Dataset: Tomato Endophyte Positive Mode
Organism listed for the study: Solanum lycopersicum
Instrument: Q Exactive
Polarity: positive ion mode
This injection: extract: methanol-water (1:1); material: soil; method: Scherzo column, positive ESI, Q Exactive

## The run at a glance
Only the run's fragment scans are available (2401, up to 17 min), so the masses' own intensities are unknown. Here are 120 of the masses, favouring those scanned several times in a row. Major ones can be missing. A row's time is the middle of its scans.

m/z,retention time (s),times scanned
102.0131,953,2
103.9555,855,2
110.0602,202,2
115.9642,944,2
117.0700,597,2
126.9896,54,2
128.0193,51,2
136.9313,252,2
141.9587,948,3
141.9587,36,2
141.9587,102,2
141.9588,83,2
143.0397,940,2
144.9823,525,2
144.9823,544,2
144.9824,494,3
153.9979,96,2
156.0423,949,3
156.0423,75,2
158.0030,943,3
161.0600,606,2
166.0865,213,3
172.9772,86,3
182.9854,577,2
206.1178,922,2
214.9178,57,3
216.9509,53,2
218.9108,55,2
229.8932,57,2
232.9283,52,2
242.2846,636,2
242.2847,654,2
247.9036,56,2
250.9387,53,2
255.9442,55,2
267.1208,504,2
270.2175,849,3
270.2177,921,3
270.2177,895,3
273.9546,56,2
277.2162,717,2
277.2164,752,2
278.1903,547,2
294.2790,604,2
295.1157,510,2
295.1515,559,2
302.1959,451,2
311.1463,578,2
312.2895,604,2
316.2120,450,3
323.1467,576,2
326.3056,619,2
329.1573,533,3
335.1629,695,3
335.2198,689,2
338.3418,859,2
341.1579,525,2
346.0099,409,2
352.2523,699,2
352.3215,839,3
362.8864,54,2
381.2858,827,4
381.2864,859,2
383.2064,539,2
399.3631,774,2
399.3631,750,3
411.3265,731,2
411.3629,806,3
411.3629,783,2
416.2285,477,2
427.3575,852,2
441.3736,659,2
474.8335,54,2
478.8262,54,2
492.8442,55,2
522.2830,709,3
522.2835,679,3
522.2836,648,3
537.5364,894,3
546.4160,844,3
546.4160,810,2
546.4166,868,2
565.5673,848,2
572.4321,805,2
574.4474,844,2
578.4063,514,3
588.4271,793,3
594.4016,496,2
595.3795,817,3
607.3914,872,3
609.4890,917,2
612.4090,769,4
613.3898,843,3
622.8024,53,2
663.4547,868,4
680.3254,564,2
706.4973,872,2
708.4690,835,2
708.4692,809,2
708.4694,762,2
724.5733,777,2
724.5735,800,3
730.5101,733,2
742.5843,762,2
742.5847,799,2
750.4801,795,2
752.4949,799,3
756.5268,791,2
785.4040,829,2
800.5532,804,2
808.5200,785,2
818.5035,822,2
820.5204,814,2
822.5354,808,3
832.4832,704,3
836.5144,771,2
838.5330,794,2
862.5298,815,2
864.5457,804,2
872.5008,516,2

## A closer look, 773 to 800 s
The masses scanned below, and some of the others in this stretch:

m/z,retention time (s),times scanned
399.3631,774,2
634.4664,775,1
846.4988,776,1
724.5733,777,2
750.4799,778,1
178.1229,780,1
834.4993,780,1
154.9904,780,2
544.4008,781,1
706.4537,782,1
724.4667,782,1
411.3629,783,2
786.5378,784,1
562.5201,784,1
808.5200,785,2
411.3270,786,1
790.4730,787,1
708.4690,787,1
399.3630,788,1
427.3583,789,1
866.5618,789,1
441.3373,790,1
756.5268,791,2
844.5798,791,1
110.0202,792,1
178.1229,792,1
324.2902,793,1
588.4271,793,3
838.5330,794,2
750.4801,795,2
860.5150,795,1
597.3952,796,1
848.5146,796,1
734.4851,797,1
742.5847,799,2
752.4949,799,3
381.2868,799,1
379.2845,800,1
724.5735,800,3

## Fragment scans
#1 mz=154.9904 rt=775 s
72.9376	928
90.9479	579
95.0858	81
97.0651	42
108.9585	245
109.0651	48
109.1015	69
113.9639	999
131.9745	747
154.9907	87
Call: Reads as inorganic or metal-containing ion.

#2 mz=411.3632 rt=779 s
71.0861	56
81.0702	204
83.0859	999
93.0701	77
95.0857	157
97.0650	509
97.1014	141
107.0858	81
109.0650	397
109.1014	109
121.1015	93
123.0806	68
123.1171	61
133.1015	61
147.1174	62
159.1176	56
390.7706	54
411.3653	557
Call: C29H47O+; most likely C29H46O as [M+H]+. No structure assigned. Likely class: Steroids and steroid derivatives.
Ranked candidates for C29H46O [M+H]+: Stigmasta-4,22-dien-3-one, CCC(C=CC(C)C1CCC2C3CCC4=CC(=O)CCC4(C)C3CCC12C)C(C)C: 49%; C=C(C)C(C)(C)CCC(C)C1CCC2C3CCC4=CC(=O)CCC4(C)C3CCC12C: 4%; CCC(=CCC(C)C)C(C)C1CCC2C3CCC4=CC(=O)CCC4(C)C3CCC12C: 4%; something else: 43%
Fragment ions: 71.0861 = C5H11+; 81.0702 = C6H9+; 83.0859 = C6H11+; 93.0701 = C7H9+; 95.0857 = C7H11+; 97.0650 = C6H9O+; 97.1014 = C7H13+; 107.0858 = C8H11+; 109.0650 = C7H9O+; 109.1014 = C8H13+; 121.1015 = C9H13+; 123.0806 = C8H11O+; 123.1171 = C9H15+; 133.1015 = C10H13+; 147.1174 = C11H15+; 159.1176 = C12H15+; 411.3653 = precursor

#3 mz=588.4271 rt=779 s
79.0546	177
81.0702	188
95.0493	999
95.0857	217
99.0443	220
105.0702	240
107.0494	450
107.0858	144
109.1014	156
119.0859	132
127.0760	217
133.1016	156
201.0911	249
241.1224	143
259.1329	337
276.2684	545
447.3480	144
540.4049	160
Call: Composition C35H58NO6+; not identified further.
Fragment ions: 79.0546 = C6H7+; 81.0702 = C6H9+; 95.0493 = C6H7O+; 95.0857 = C7H11+; 99.0443 = C5H7O2+; 105.0702 = C8H9+; 107.0494 = C7H7O+; 107.0858 = C8H11+; 109.1014 = C8H13+; 119.0859 = C9H11+; 127.0760 = C7H11O2+; 133.1016 = C10H13+; 201.0911 = C13H13O2+; 241.1224 = C16H17O2+; 259.1329 = C16H19O3+; 276.2684 = C19H34N+; 447.3480 = C28H47O4+; 540.4049 = C34H54NO4+

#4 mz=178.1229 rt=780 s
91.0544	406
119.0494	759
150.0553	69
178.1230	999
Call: Composition C11H16NO+; not identified further.
Ranked candidates for C11H16NO [M]+: [(E)-2-(4-hydroxyphenyl)ethenyl]-trimethylazanium, C[N+](C)(C)C=Cc1ccc(O)cc1: 12%; trimethyl(phenacyl)azanium, C[N+](C)(C)CC(=O)c1ccccc1: 10%; trimethyl-(4-methylbenzoyl)azanium, Cc1ccc(C(=O)[N+](C)(C)C)cc1: 6%; (2-formylphenyl)methyl-trimethylazanium, C[N+](C)(C)Cc1ccccc1C=O: 5%; something else: 67%
Fragment ions: 91.0544 = C7H7+; 119.0494 = C8H7O+; 178.1230 = precursor

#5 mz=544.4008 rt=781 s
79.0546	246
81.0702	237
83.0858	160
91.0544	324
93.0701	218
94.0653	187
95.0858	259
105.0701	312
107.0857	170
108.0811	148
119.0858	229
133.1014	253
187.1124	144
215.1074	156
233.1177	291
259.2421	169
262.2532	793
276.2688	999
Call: Best ion formula, uncertain: C33H54NO5+.
Fragment ions: 79.0546 = C6H7+; 81.0702 = C6H9+; 83.0858 = C6H11+; 91.0544 = C7H7+; 93.0701 = C7H9+; 94.0653 = C6H8N+; 95.0858 = C7H11+; 105.0701 = C8H9+; 107.0857 = C8H11+; 108.0811 = C7H10N+; 119.0858 = C9H11+; 133.1014 = C10H13+; 187.1124 = C13H15O+; 215.1074 = C14H15O2+; 233.1177 = C14H17O3+; 259.2421 = C19H31+; 262.2532 = C18H32N+; 276.2688 = C19H34N+

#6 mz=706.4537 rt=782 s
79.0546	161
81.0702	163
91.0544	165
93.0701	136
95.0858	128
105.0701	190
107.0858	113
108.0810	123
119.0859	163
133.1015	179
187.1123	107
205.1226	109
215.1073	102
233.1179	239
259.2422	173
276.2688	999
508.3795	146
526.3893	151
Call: Best ion formula, uncertain: C39H64NO10+.
Fragment ions: 79.0546 = C6H7+; 81.0702 = C6H9+; 91.0544 = C7H7+; 93.0701 = C7H9+; 95.0858 = C7H11+; 105.0701 = C8H9+; 107.0858 = C8H11+; 119.0859 = C9H11+; 133.1015 = C10H13+; 187.1123 = C13H15O+; 205.1226 = C13H17O2+; 215.1073 = C14H15O2+; 233.1179 = C14H17O3+; 259.2422 = C19H31+; 276.2688 = C19H34N+; 508.3795 = C33H50NO3+; 526.3893 = C33H52NO4+

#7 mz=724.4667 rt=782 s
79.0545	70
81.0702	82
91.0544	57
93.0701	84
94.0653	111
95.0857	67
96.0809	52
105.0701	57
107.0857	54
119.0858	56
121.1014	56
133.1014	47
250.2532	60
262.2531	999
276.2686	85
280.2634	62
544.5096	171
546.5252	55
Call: Small ions: 121.1014 C9H13+, 119.0858 C9H11+, 107.0857 C8H11+, 105.0701 C8H9+, 96.0809 C6H10N+, 95.0857 C7H11+, 94.0653 C6H8N+, 93.0701 C7H9+, 91.0544 C7H7+, 81.0702 C6H9+, 79.0545 C6H7+. Tentative formulas, best first: C39H66NO11+, score 0.10.

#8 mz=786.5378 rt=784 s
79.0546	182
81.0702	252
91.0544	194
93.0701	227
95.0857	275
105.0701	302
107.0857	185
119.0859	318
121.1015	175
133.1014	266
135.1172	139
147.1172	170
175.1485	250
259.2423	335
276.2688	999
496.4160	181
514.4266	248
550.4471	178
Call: Small ions: 147.1172 C11H15+, 135.1172 C10H15+, 133.1014 C10H13+, 121.1015 C9H13+, 119.0859 C9H11+, 107.0857 C8H11+, 105.0701 C8H9+, 95.0857 C7H11+, 93.0701 C7H9+, 91.0544 C7H7+, 81.0702 C6H9+, 79.0546 C6H7+. Possible markers: 91.0544 (benzyl or tropylium).

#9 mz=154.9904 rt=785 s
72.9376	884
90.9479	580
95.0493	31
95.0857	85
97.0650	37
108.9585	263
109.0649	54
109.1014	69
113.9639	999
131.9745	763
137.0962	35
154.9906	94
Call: Reads as inorganic or metal-containing ion.

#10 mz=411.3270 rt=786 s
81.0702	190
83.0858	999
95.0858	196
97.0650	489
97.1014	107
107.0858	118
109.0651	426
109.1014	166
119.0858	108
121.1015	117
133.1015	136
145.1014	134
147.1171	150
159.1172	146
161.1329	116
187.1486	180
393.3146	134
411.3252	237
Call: Composition C28H43O2+; not identified further.
Fragment ions: 81.0702 = C6H9+; 83.0858 = C6H11+; 95.0858 = C7H11+; 97.0650 = C6H9O+; 97.1014 = C7H13+; 107.0858 = C8H11+; 109.0651 = C7H9O+; 109.1014 = C8H13+; 119.0858 = C9H11+; 121.1015 = C9H13+; 133.1015 = C10H13+; 145.1014 = C11H13+; 147.1171 = C11H15+; 159.1172 = C12H15+; 161.1329 = C12H17+; 187.1486 = C14H19+; 393.3146 = C28H41O+; 411.3252 = precursor

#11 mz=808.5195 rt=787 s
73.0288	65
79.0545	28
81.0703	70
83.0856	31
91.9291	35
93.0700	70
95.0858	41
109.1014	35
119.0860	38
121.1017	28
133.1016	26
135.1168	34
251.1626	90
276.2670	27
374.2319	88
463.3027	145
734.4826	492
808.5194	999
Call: Small ions: 135.1168 C10H15+, 133.1016 C10H13+, 121.1017 C9H13+, 119.0860 C9H11+, 109.1014 C8H13+, 95.0858 C7H11+, 93.0700 C7H9+, 83.0856 C6H11+, 81.0703 C6H9+, 79.0545 C6H7+, 73.0288 C3H5O2+.

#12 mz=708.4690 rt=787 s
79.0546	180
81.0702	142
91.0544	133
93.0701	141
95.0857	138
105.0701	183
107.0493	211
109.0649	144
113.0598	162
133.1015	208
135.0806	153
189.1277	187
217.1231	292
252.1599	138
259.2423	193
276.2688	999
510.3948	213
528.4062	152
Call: Best ion formula, uncertain: C39H66NO10+.
Fragment ions: 79.0546 = C6H7+; 81.0702 = C6H9+; 91.0544 = C7H7+; 93.0701 = C7H9+; 95.0857 = C7H11+; 105.0701 = C8H9+; 107.0493 = C7H7O+; 109.0649 = C7H9O+; 113.0598 = C6H9O2+; 133.1015 = C10H13+; 135.0806 = C9H11O+; 189.1277 = C13H17O+; 217.1231 = C14H17O2+; 252.1599 = C14H22NO3+; 259.2423 = C19H31+; 276.2688 = C19H34N+; 510.3948 = C33H52NO3+; 528.4062 = C33H54NO4+

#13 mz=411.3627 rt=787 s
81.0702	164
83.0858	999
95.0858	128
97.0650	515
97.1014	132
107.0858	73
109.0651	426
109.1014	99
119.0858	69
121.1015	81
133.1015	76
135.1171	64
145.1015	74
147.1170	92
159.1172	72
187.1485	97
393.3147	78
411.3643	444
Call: C29H47O+; most likely C29H46O as [M+H]+. No structure assigned. Likely class: Steroids and steroid derivatives.
Ranked candidates for C29H46O [M+H]+: Stigmasta-4,22-dien-3-one, CCC(C=CC(C)C1CCC2C3CCC4=CC(=O)CCC4(C)C3CCC12C)C(C)C: 49%; something else: 51%
Fragment ions: 81.0702 = C6H9+; 83.0858 = C6H11+; 95.0858 = C7H11+; 97.0650 = C6H9O+; 97.1014 = C7H13+; 107.0858 = C8H11+; 109.0651 = C7H9O+; 109.1014 = C8H13+; 119.0858 = C9H11+; 121.1015 = C9H13+; 133.1015 = C10H13+; 135.1171 = C10H15+; 145.1015 = C11H13+; 147.1170 = C11H15+; 159.1172 = C12H15+; 187.1485 = C14H19+; 411.3643 = precursor

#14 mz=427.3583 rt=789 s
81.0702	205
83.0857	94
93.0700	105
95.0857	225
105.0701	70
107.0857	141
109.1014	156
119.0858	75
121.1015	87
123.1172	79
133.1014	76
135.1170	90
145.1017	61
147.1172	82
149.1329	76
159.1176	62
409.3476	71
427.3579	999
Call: Composition C29H47O2+; not identified further.
Fragment ions: 81.0702 = C6H9+; 83.0857 = C6H11+; 93.0700 = C7H9+; 95.0857 = C7H11+; 105.0701 = C8H9+; 107.0857 = C8H11+; 109.1014 = C8H13+; 119.0858 = C9H11+; 121.1015 = C9H13+; 123.1172 = C9H15+; 133.1014 = C10H13+; 135.1170 = C10H15+; 145.1017 = C11H13+; 147.1172 = C11H15+; 149.1329 = C11H17+; 159.1176 = C12H15+; 409.3476 = C29H45O+; 427.3579 = precursor

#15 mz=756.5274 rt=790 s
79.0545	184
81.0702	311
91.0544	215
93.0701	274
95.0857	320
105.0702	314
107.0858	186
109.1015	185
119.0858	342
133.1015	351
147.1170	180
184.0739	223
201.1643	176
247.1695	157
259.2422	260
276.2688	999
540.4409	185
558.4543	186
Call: Small ions: 147.1170 C11H15+, 133.1015 C10H13+, 119.0858 C9H11+, 109.1015 C8H13+, 107.0858 C8H11+, 105.0702 C8H9+, 95.0857 C7H11+, 93.0701 C7H9+, 91.0544 C7H7+, 81.0702 C6H9+, 79.0545 C6H7+. Possible markers: 91.0544 (benzyl or tropylium). Tentative formulas, best first: C41H74NO11+, score 0.17.

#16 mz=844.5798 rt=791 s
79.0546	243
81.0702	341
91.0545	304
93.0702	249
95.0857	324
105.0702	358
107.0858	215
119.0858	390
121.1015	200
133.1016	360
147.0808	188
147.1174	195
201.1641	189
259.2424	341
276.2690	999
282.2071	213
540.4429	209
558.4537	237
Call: Small ions: 147.1174 C11H15+, 133.1016 C10H13+, 121.1015 C9H13+, 119.0858 C9H11+, 107.0858 C8H11+, 105.0702 C8H9+, 95.0857 C7H11+, 93.0702 C7H9+, 91.0545 C7H7+, 81.0702 C6H9+, 79.0546 C6H7+. Possible markers: 91.0545 (benzyl or tropylium).

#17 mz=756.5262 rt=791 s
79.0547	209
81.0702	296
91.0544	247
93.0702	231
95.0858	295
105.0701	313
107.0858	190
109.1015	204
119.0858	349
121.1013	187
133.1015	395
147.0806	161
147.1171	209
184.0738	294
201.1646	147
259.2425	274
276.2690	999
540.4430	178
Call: Small ions: 147.1171 C11H15+, 133.1015 C10H13+, 121.1013 C9H13+, 119.0858 C9H11+, 109.1015 C8H13+, 107.0858 C8H11+, 105.0701 C8H9+, 95.0858 C7H11+, 93.0702 C7H9+, 91.0544 C7H7+, 81.0702 C6H9+, 79.0547 C6H7+. Possible markers: 91.0544 (benzyl or tropylium). Tentative formulas, best first: C41H74NO11+, score 0.22.

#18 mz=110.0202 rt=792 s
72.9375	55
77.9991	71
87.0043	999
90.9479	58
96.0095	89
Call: Reads as inorganic or metal-containing ion.

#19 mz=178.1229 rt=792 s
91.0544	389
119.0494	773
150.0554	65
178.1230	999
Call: Composition C11H16NO+; not identified further.
Ranked candidates for C11H16NO [M]+: [(E)-2-(4-hydroxyphenyl)ethenyl]-trimethylazanium, C[N+](C)(C)C=Cc1ccc(O)cc1: 12%; trimethyl(phenacyl)azanium, C[N+](C)(C)CC(=O)c1ccccc1: 10%; trimethyl-(4-methylbenzoyl)azanium, Cc1ccc(C(=O)[N+](C)(C)C)cc1: 6%; (2-formylphenyl)methyl-trimethylazanium, C[N+](C)(C)Cc1ccccc1C=O: 5%; something else: 67%
Fragment ions: 91.0544 = C7H7+; 119.0494 = C8H7O+; 178.1230 = precursor

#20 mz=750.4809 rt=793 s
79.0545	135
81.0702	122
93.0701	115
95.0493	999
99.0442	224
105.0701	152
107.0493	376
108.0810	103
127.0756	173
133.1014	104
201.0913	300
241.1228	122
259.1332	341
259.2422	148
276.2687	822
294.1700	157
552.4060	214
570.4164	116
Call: Neutral losses: C6H12O6 to 570.4164. Small ions: 133.1014 C10H13+, 108.0810 C7H10N+, 105.0701 C8H9+, 93.0701 C7H9+, 81.0702 C6H9+, 79.0545 C6H7+. Tentative formulas, best first: C41H68NO11+, score 0.12.

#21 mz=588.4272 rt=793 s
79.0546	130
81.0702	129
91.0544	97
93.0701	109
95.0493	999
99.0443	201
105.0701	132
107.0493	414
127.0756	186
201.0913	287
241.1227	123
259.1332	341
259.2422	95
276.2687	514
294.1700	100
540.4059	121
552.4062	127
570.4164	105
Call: Composition C35H58NO6+; not identified further.
Fragment ions: 79.0546 = C6H7+; 81.0702 = C6H9+; 91.0544 = C7H7+; 93.0701 = C7H9+; 95.0493 = C6H7O+; 99.0443 = C5H7O2+; 105.0701 = C8H9+; 107.0493 = C7H7O+; 127.0756 = C7H11O2+; 201.0913 = C13H13O2+; 241.1227 = C16H17O2+; 259.1332 = C16H19O3+; 259.2422 = C19H31+; 276.2687 = C19H34N+; 294.1700 = C16H24NO4+; 540.4059 = C34H54NO4+; 552.4062 = C35H54NO4+; 570.4164 = C35H56NO5+

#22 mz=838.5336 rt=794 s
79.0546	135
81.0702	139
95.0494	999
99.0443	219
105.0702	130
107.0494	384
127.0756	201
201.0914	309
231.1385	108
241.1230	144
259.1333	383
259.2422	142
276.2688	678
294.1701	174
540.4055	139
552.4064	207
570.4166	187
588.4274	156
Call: Small ions: 105.0702 C8H9+, 81.0702 C6H9+, 79.0546 C6H7+.

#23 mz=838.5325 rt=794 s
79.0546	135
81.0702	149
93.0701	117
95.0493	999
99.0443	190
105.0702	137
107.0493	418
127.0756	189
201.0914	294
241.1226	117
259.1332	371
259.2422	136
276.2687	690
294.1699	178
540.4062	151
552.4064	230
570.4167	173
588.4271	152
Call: Small ions: 105.0702 C8H9+, 93.0701 C7H9+, 81.0702 C6H9+, 79.0546 C6H7+.

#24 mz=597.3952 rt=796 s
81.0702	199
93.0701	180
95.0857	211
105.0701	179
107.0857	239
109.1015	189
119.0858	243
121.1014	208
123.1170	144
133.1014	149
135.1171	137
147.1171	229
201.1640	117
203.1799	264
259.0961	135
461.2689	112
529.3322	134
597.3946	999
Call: Best ion formula, uncertain: C40H53O4+.
Fragment ions: 81.0702 = C6H9+; 93.0701 = C7H9+; 95.0857 = C7H11+; 105.0701 = C8H9+; 107.0857 = C8H11+; 109.1015 = C8H13+; 119.0858 = C9H11+; 121.1014 = C9H13+; 123.1170 = C9H15+; 133.1014 = C10H13+; 135.1171 = C10H15+; 147.1171 = C11H15+; 201.1640 = C15H21+; 203.1799 = C15H23+; 259.0961 = C15H15O4+; 461.2689 = C30H37O4+; 529.3322 = C35H45O4+; 597.3946 = precursor

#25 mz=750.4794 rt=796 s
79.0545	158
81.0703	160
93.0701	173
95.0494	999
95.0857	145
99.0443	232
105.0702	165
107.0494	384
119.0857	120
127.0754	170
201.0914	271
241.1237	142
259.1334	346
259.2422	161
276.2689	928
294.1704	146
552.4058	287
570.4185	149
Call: Neutral losses: C6H12O6 to 570.4185. Small ions: 119.0857 C9H11+, 105.0702 C8H9+, 95.0857 C7H11+, 93.0701 C7H9+, 81.0703 C6H9+, 79.0545 C6H7+. Tentative formulas, best first: C41H68NO11+, score 0.19.

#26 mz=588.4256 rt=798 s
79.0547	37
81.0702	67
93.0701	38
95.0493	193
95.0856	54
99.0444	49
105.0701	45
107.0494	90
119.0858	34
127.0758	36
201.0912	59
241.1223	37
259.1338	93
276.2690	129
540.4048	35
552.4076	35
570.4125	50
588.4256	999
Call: Composition C35H58NO6+; not identified further.
Fragment ions: 79.0547 = C6H7+; 81.0702 = C6H9+; 93.0701 = C7H9+; 95.0493 = C6H7O+; 95.0856 = C7H11+; 99.0444 = C5H7O2+; 105.0701 = C8H9+; 107.0494 = C7H7O+; 119.0858 = C9H11+; 127.0758 = C7H11O2+; 201.0912 = C13H13O2+; 241.1223 = C16H17O2+; 259.1338 = C16H19O3+; 276.2690 = C19H34N+; 540.4048 = C34H54NO4+; 552.4076 = C35H54NO4+; 570.4125 = C35H56NO5+; 588.4256 = precursor

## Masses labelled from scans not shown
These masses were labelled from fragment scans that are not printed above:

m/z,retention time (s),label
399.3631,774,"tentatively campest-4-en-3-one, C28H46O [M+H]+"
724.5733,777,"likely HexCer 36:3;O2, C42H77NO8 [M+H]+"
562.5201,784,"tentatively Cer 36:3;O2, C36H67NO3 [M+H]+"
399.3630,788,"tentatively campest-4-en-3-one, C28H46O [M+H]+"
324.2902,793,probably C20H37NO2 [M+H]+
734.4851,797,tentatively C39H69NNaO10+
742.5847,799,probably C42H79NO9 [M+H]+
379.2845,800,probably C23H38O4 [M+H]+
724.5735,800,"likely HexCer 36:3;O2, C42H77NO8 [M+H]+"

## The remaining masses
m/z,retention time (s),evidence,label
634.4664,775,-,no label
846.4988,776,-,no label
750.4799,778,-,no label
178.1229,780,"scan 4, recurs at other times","C11H16NO+ (perhaps background, or a peak's tail)"
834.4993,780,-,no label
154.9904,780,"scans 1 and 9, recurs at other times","probably an inorganic or metal-containing ion (perhaps background, or a peak's tail)"
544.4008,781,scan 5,tentatively C33H54NO5+
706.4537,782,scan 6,tentatively C39H64NO10+
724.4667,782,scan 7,no label
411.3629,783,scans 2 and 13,probably C29H46O [M+H]+
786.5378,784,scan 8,no label
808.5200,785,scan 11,no label
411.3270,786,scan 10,C28H43O2+
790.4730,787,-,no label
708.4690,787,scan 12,tentatively C39H66NO10+
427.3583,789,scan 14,C29H47O2+
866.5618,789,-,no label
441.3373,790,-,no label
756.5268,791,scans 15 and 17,no label
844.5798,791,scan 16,no label
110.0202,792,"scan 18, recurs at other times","probably an inorganic or metal-containing ion (perhaps background, or a peak's tail)"
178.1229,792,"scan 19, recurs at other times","C11H16NO+ (perhaps background, or a peak's tail)"
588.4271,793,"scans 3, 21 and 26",C35H58NO6+
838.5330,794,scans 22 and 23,no label
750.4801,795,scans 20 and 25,no label
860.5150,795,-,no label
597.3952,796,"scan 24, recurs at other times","tentatively C40H53O4+ (perhaps background, or a peak's tail)"
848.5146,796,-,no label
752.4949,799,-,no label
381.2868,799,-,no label